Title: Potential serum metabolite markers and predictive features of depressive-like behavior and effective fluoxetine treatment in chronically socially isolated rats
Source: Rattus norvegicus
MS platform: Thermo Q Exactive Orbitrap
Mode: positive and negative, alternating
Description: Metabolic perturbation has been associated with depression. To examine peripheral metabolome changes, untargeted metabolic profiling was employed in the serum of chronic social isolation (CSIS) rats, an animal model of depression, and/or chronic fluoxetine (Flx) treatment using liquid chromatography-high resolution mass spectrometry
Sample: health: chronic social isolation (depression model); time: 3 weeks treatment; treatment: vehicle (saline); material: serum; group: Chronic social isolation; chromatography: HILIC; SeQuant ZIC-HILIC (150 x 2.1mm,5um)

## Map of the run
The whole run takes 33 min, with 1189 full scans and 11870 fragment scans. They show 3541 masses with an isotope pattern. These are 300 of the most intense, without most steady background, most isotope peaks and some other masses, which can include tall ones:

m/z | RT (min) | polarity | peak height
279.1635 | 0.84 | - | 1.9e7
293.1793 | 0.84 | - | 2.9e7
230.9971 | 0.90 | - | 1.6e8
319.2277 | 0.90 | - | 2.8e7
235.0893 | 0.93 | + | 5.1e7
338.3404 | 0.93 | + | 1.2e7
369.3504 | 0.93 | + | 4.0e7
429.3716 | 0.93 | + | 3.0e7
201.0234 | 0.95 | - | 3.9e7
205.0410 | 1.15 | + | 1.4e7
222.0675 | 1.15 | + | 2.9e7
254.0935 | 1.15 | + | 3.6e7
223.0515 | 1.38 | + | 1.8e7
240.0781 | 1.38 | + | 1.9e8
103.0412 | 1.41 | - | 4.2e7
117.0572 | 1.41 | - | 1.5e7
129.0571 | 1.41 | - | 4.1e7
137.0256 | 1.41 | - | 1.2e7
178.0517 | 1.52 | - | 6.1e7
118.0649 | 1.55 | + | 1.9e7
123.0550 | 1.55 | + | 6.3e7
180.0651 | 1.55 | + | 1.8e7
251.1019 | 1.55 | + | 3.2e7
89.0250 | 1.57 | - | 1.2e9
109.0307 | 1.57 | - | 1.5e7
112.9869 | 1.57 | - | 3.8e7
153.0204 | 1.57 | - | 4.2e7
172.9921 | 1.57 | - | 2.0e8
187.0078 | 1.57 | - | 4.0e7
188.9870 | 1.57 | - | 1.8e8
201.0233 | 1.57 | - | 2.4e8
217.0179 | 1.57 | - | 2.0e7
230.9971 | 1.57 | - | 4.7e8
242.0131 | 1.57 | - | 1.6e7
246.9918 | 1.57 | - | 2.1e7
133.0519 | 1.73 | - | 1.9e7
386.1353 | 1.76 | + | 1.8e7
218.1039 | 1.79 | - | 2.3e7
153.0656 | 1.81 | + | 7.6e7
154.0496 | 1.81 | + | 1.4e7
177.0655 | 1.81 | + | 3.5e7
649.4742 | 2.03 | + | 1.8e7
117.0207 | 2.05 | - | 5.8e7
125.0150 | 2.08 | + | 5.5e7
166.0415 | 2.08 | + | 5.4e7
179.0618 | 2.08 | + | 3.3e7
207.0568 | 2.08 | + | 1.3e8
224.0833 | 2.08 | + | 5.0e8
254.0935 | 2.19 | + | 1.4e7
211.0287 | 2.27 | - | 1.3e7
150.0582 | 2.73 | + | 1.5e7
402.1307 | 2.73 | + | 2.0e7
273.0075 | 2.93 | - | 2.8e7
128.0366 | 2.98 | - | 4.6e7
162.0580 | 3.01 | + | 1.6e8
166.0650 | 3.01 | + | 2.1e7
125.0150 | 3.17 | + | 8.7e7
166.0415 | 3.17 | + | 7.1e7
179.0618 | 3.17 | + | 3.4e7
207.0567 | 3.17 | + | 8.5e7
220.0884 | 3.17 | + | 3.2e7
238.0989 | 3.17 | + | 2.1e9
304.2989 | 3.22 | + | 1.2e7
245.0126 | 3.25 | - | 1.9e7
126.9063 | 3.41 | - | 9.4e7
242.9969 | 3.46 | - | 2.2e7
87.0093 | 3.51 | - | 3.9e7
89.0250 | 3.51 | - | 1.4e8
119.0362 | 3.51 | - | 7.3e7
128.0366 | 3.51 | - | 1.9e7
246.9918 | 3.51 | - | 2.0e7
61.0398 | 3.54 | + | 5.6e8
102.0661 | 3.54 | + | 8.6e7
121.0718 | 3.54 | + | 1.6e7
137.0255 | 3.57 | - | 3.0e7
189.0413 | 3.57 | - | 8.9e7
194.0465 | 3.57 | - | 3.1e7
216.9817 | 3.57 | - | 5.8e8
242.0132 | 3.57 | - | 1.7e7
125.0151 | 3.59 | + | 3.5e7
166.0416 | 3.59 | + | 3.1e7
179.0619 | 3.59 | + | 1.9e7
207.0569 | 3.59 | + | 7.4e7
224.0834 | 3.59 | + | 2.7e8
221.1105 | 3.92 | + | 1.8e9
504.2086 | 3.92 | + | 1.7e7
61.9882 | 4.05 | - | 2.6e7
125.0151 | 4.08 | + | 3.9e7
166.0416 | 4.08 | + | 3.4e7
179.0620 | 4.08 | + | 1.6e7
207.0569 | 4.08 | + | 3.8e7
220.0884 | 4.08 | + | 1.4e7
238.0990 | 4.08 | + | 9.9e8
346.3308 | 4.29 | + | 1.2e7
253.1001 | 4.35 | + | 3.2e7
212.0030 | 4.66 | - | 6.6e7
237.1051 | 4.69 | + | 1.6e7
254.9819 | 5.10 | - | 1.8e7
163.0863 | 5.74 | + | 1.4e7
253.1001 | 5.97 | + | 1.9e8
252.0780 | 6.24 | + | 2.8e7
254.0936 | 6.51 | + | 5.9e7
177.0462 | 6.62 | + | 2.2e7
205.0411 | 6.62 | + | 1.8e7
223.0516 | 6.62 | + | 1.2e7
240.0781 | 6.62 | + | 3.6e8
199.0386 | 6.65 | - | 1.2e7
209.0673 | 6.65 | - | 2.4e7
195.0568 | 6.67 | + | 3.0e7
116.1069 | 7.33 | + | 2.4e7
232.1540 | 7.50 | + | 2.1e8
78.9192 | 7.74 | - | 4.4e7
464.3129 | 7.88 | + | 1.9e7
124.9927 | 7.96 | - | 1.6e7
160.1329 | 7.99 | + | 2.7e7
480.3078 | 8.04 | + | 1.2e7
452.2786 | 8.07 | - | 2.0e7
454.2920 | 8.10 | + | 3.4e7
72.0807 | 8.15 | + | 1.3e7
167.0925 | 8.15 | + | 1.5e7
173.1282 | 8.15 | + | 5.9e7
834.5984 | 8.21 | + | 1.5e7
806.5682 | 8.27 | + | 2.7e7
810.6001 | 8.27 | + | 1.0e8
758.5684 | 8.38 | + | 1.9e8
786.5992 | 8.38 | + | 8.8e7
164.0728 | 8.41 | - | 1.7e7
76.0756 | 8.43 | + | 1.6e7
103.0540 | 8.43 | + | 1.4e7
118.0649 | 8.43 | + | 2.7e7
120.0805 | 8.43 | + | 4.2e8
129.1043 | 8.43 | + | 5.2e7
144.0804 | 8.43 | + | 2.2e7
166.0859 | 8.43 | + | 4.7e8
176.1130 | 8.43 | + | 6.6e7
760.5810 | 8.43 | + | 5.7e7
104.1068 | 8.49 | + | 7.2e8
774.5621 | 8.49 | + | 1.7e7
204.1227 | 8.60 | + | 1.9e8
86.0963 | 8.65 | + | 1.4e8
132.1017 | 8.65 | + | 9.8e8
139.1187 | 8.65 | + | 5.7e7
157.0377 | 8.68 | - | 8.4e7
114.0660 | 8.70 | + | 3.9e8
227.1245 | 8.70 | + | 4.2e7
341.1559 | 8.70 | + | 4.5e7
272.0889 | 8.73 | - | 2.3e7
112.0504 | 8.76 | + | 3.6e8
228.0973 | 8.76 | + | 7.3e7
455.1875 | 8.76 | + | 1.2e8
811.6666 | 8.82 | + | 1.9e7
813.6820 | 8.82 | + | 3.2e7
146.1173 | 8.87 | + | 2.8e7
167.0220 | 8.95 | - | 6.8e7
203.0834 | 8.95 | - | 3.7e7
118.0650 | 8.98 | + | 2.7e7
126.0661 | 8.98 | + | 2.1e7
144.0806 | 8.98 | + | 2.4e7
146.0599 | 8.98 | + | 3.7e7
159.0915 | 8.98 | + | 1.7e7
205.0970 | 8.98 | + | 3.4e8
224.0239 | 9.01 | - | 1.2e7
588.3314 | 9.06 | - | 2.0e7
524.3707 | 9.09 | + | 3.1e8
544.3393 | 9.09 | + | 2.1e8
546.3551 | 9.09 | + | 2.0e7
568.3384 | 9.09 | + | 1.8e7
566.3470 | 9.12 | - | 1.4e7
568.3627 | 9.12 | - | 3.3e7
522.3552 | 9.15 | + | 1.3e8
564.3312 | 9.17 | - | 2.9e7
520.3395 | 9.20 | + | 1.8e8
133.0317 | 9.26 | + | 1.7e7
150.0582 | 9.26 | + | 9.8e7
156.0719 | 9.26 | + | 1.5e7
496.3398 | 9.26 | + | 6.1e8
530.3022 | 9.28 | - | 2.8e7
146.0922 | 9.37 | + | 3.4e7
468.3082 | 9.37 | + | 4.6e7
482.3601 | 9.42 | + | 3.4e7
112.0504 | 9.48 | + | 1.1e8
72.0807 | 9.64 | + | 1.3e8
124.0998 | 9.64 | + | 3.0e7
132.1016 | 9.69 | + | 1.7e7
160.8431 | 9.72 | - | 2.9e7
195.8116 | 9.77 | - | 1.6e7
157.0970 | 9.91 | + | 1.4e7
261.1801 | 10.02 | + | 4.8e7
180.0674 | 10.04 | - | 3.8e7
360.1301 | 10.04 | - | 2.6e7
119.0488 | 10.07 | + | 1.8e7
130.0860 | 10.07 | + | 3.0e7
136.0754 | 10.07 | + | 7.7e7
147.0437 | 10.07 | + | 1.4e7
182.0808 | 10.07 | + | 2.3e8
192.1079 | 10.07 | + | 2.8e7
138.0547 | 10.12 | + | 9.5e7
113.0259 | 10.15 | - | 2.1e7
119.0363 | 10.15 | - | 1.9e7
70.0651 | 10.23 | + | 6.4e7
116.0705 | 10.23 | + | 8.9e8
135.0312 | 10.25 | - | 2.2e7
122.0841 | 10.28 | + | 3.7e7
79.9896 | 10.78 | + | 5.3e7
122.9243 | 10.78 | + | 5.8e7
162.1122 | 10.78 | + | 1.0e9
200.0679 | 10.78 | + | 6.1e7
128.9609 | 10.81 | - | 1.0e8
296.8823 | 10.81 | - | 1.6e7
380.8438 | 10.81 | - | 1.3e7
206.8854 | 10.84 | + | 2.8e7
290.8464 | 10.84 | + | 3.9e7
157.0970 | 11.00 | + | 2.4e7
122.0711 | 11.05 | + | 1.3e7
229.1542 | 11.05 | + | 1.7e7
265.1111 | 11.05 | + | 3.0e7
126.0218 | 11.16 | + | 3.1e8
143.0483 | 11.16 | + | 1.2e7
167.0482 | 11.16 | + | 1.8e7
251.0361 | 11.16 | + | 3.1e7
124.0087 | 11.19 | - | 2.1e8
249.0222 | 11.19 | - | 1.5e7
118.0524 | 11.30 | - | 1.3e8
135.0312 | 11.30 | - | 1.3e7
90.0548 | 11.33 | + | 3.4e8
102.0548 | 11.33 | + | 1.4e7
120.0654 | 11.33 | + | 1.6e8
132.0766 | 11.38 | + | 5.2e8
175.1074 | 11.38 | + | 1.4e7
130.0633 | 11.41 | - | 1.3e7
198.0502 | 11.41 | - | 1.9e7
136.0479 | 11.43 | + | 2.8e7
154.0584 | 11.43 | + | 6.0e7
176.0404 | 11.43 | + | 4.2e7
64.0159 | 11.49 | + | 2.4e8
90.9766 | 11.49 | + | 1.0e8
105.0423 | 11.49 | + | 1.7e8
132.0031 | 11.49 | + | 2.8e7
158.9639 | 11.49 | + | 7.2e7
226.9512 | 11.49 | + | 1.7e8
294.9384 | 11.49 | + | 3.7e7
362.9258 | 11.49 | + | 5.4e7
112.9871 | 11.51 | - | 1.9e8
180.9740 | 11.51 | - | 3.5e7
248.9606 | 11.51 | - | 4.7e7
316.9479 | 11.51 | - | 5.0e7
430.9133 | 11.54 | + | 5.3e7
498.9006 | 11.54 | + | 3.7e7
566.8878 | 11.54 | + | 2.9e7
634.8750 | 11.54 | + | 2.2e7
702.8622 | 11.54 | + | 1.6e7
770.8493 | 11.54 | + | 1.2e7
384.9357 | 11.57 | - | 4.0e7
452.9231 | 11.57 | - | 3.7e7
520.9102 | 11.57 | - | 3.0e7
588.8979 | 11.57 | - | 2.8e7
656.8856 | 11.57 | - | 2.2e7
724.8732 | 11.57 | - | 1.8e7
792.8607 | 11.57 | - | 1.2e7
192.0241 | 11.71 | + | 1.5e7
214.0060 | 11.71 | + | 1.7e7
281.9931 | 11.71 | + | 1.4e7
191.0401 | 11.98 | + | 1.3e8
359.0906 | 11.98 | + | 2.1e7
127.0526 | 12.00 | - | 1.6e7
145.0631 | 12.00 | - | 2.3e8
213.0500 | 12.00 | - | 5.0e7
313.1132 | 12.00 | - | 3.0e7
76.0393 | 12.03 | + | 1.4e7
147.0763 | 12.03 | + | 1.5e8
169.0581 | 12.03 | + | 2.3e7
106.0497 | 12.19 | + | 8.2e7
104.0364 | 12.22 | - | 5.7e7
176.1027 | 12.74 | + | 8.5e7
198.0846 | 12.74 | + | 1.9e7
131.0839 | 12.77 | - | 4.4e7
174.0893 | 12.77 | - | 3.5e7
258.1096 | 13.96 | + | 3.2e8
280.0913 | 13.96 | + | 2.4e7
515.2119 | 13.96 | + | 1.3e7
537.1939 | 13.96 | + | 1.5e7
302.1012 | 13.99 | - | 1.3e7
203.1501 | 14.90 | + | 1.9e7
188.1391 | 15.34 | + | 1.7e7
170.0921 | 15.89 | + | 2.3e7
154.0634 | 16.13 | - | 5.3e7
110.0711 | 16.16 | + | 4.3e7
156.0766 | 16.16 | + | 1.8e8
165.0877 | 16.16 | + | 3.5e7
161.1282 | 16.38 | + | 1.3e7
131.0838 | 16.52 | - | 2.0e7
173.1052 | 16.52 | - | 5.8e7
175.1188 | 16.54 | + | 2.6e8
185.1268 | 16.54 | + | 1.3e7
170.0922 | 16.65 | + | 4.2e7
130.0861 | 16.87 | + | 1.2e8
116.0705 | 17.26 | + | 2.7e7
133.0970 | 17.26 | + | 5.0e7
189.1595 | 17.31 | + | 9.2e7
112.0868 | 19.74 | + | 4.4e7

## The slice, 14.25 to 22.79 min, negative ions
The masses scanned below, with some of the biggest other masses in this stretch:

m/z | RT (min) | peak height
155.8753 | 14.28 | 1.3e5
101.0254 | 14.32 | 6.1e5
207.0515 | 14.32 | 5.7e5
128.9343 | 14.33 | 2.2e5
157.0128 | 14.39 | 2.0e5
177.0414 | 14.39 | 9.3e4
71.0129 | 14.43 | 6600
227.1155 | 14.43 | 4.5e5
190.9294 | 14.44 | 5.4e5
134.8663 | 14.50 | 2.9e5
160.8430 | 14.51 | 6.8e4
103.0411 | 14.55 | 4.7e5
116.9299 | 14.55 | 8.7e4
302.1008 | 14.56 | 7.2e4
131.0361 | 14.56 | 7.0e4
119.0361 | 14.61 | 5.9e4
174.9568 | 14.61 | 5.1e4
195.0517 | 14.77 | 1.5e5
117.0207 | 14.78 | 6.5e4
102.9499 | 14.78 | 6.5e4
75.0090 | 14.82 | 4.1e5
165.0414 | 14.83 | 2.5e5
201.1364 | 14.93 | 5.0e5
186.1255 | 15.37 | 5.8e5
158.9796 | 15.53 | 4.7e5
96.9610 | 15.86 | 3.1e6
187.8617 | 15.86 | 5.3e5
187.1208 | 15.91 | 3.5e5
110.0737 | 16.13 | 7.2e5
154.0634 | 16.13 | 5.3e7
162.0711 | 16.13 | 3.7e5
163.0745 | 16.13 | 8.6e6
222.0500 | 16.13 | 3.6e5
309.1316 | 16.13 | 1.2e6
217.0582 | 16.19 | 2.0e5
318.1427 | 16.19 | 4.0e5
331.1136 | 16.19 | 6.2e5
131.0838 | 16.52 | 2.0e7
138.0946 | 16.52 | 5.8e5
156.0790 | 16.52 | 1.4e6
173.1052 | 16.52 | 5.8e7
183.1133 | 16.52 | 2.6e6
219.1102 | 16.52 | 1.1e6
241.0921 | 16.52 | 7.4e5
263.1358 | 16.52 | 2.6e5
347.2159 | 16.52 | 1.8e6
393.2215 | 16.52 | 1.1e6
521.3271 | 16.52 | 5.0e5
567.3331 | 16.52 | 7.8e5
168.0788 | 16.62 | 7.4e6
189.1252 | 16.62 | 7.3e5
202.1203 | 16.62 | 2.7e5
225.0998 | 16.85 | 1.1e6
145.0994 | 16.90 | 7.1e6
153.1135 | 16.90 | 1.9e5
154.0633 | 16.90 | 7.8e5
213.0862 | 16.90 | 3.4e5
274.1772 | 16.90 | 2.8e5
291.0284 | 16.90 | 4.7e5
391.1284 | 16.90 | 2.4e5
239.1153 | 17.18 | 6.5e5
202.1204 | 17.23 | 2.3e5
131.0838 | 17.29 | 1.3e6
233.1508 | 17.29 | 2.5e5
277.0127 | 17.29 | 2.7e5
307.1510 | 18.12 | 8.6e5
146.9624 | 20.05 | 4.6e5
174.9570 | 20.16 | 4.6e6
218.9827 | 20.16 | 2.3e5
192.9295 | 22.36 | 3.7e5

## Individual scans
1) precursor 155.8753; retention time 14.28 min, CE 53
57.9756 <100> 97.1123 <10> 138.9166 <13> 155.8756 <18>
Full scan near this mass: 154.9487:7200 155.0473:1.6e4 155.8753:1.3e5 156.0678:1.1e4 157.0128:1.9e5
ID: Reads as inorganic or metal-containing ion. This scan alone may not settle the call. Confidence 0.78.

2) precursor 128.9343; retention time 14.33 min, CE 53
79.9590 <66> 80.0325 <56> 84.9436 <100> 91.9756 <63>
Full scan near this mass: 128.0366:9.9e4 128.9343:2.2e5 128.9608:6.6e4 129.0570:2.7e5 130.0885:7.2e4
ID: Reads as inorganic or metal-containing ion. Confidence 0.65. The spectrum may be mixed.

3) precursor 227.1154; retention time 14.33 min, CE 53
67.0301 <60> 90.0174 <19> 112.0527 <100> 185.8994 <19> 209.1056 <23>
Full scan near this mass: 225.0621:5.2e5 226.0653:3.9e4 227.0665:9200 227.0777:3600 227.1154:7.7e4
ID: Mass differences fit H2O to 209.1056.

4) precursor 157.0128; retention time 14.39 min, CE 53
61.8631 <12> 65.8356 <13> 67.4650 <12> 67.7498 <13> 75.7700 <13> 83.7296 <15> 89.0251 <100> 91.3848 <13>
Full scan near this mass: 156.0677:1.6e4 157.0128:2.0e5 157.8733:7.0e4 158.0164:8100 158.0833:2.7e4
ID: Ion formula probably C5H2N4NaO-. Another ion of the same compound would help confirm this. Some main peaks are unassigned, so the spectrum may be mixed.

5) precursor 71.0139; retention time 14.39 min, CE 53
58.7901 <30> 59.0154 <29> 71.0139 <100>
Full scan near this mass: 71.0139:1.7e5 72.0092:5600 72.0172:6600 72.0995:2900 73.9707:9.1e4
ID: The ion is C3H3O2-. Possibly formed in the source.

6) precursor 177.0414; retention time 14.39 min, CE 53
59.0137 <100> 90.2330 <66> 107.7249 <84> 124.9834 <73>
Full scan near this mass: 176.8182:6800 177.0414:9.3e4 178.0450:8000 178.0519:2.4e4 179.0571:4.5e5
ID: Ion formula probably C7H5N4O2-. Another ion of the same compound would help confirm this. Some main peaks are unassigned, so the spectrum may be mixed.

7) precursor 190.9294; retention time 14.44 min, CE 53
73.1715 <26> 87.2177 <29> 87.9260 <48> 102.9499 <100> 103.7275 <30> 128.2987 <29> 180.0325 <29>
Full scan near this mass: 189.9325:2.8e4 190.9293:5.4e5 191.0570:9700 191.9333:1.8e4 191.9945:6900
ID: Reads as inorganic or metal-containing ion. This scan alone may not settle the call. Confidence 0.78.

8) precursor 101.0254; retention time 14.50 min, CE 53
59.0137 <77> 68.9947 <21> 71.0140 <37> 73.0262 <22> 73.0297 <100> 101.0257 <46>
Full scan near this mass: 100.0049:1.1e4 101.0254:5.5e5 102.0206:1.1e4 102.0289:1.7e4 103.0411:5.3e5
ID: Not annotated.

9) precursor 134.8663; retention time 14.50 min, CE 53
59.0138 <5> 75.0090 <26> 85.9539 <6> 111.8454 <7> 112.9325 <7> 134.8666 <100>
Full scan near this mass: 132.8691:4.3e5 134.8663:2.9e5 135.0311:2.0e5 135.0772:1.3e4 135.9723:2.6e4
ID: No confident match or formula.

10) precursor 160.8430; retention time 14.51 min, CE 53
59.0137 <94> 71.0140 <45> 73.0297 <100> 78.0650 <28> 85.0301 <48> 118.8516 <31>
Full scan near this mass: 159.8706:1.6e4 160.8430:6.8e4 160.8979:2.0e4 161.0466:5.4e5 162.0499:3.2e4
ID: Reads as inorganic or metal-containing ion. This scan alone may not settle the call. Confidence 0.78. The spectrum may be mixed.

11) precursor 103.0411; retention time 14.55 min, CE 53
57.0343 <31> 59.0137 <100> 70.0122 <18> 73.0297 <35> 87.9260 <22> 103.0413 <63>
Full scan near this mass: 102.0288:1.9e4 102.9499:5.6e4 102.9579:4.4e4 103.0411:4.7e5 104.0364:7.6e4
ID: No annotation.

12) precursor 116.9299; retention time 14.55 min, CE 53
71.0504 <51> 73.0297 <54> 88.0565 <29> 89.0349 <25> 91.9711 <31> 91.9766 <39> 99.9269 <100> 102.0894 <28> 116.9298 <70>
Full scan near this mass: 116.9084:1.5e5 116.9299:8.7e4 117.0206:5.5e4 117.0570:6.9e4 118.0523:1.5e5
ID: Reads as inorganic or metal-containing ion. Confidence 0.80. The spectrum may be mixed.

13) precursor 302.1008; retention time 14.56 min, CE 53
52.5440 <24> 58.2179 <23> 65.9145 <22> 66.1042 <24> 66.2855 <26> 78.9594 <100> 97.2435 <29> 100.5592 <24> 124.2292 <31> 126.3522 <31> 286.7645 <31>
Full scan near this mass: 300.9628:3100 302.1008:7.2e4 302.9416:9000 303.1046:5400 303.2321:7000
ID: Ion formula probably C9H21NO8P-. Some main peaks are unassigned, so the spectrum may be mixed.

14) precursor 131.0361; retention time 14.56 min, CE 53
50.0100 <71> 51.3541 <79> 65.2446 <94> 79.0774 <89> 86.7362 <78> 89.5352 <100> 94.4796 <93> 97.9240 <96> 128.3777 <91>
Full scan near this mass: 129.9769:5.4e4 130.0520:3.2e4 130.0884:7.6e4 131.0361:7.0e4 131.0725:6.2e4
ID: Ion formula probably C6H3N4-. Some main peaks are unassigned, so the spectrum may be mixed. The spectrum may be mixed.

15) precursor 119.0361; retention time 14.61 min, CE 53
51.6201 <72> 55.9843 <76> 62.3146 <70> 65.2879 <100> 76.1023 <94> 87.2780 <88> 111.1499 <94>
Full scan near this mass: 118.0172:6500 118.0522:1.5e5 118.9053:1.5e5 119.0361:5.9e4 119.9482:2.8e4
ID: Ion formula probably C5H3N4-. Some main peaks are unassigned, so the spectrum may be mixed. The spectrum may be mixed.

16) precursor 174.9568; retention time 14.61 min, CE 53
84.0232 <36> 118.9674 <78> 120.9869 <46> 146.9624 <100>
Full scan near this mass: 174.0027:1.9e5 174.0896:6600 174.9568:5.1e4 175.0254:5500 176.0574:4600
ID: Reads as inorganic or metal-containing ion. This scan alone may not settle the call. Confidence 0.78.

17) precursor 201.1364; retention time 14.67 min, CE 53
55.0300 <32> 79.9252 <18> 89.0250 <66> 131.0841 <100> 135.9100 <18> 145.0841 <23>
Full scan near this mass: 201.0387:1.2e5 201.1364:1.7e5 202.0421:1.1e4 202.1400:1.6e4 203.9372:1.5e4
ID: Not annotated.

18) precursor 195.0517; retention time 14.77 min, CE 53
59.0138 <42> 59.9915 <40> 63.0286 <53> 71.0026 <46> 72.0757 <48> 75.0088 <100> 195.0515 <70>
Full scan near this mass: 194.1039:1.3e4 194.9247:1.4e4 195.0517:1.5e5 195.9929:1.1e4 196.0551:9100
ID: Ion formula probably C6H11O7-. This scan alone may not settle the call.

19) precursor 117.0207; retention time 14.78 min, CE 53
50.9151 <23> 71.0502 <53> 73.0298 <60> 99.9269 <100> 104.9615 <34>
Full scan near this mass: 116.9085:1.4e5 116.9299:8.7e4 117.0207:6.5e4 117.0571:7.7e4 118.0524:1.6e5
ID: Ion formula probably C5HN4-. Another ion of the same compound would help confirm this. Some main peaks are unassigned, so the spectrum may be mixed. The spectrum may be mixed.

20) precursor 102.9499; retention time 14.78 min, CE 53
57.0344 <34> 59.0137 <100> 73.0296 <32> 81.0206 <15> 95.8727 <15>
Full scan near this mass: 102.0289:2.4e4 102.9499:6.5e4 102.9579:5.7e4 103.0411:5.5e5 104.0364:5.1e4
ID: No annotation. The spectrum may be mixed.

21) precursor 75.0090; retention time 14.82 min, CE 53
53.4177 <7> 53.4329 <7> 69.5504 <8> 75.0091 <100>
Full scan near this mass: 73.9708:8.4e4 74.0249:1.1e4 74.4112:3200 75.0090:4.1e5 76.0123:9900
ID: The ion is C2H3O3-. This scan alone may not settle the call.

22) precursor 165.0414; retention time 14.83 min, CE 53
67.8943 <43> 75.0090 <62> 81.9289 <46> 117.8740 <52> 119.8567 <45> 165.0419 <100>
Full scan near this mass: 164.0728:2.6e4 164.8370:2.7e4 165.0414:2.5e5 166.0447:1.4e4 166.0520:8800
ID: Ion formula probably C6H5N4O2-. Some main peaks are unassigned, so the spectrum may be mixed.

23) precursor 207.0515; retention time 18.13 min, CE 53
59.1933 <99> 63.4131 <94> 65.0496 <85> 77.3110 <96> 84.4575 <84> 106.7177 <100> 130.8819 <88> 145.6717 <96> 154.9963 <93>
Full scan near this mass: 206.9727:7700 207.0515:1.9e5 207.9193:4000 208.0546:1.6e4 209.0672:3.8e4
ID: Ion formula probably C7H11O7-. This scan alone may not settle the call. Some main peaks are unassigned, so the spectrum may be mixed.

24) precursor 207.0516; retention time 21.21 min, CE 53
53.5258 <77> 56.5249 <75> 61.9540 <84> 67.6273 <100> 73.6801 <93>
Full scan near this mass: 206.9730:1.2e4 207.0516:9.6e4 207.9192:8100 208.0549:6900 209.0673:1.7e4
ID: Ion formula probably C8H7N4O3-. Another ion of the same compound would help confirm this. Some main peaks are unassigned, so the spectrum may be mixed.

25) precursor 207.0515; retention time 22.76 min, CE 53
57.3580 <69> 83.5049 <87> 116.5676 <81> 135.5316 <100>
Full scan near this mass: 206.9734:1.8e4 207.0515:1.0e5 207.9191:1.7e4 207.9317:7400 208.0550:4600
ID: Ion formula probably C8H7N4O3-. Another ion of the same compound would help confirm this. Some main peaks are unassigned, so the spectrum may be mixed.

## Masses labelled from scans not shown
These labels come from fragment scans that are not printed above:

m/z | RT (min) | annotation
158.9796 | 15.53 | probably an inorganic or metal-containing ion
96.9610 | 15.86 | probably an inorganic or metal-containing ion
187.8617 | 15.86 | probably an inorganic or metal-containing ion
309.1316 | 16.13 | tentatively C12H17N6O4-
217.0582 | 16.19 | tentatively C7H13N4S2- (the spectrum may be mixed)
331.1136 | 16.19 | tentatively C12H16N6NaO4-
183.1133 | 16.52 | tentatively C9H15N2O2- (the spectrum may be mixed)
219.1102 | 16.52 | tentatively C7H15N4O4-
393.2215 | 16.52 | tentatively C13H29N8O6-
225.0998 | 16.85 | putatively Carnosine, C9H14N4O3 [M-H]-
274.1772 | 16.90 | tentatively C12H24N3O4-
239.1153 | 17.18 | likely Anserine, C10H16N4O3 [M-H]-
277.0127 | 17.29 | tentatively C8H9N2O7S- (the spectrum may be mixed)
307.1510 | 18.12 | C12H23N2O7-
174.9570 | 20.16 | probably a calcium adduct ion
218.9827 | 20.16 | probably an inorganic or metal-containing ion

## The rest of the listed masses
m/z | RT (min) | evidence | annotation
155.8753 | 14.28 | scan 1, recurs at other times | probably an inorganic or metal-containing ion (perhaps background, or a peak's tail)
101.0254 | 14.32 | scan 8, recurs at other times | not assigned (perhaps background, or a peak's tail)
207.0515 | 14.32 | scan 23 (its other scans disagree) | tentatively C7H11O7- (the spectrum may be mixed)
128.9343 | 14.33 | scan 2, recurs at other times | probably an inorganic or metal-containing ion (perhaps background, or a peak's tail)
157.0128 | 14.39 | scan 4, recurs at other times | tentatively C5H2N4NaO- (the spectrum may be mixed) (perhaps background, or a peak's tail)
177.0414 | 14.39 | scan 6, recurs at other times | tentatively C7H5N4O2- (the spectrum may be mixed) (perhaps background, or a peak's tail)
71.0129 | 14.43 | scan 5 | probably C3H3O2-
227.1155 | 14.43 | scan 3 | not assigned
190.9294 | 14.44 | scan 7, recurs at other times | probably an inorganic or metal-containing ion (perhaps background, or a peak's tail)
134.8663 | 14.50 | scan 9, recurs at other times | not assigned (perhaps background, or a peak's tail)
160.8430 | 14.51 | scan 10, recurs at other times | probably an inorganic or metal-containing ion (perhaps background, or a peak's tail)
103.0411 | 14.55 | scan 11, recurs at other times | not assigned (perhaps background, or a peak's tail)
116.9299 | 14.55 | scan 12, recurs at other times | probably an inorganic or metal-containing ion (perhaps background, or a peak's tail)
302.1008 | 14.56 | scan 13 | tentatively C9H21NO8P- (the spectrum may be mixed)
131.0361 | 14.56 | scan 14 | tentatively C6H3N4- (the spectrum may be mixed)
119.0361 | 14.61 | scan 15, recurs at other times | tentatively C5H3N4- (the spectrum may be mixed) (perhaps background, or a peak's tail)
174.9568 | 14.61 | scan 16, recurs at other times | probably an inorganic or metal-containing ion (perhaps background, or a peak's tail)
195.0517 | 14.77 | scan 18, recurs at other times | tentatively C6H11O7- (perhaps background, or a peak's tail)
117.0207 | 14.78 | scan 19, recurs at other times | tentatively C5HN4- (the spectrum may be mixed) (perhaps background, or a peak's tail)
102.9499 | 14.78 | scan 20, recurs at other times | not assigned (perhaps background, or a peak's tail)
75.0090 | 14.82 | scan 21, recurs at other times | probably C2H3O3- (perhaps background, or a peak's tail)
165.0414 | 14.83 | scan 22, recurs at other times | tentatively C6H5N4O2- (the spectrum may be mixed) (perhaps background, or a peak's tail)
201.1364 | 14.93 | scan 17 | not assigned
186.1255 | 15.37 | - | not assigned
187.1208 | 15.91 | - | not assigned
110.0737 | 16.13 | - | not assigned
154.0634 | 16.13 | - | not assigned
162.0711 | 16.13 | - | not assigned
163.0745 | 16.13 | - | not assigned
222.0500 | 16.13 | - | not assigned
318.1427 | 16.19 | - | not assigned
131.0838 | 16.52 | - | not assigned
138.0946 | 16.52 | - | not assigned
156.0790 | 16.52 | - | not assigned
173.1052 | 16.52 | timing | probably [M-H]- of the molecule that gives 219.1102 (tentatively C6H14N4O2)
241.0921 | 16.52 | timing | probably [M-H+HCOONa]- of the molecule that gives 219.1102 (tentatively C6H14N4O2)
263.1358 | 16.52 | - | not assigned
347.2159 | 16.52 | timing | probably [2M-H]- of the molecule that gives 219.1102 (tentatively C6H14N4O2)
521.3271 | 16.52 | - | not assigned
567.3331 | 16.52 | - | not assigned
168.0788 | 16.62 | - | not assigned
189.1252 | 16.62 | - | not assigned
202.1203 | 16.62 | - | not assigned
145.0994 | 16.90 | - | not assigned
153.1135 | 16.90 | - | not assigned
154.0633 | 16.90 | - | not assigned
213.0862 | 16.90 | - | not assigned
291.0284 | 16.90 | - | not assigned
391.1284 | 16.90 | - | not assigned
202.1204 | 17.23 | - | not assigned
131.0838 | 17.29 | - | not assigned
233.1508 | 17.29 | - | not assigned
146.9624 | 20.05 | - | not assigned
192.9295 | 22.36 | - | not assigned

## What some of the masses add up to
- At 16.52 min, 4 masses probably come from one molecule, C6H14N4O2: 219.1102 [M+HCOO]-, 173.1052 [M-H]-, 241.0921 [M-H+HCOONa]- and 347.2159 [2M-H]-.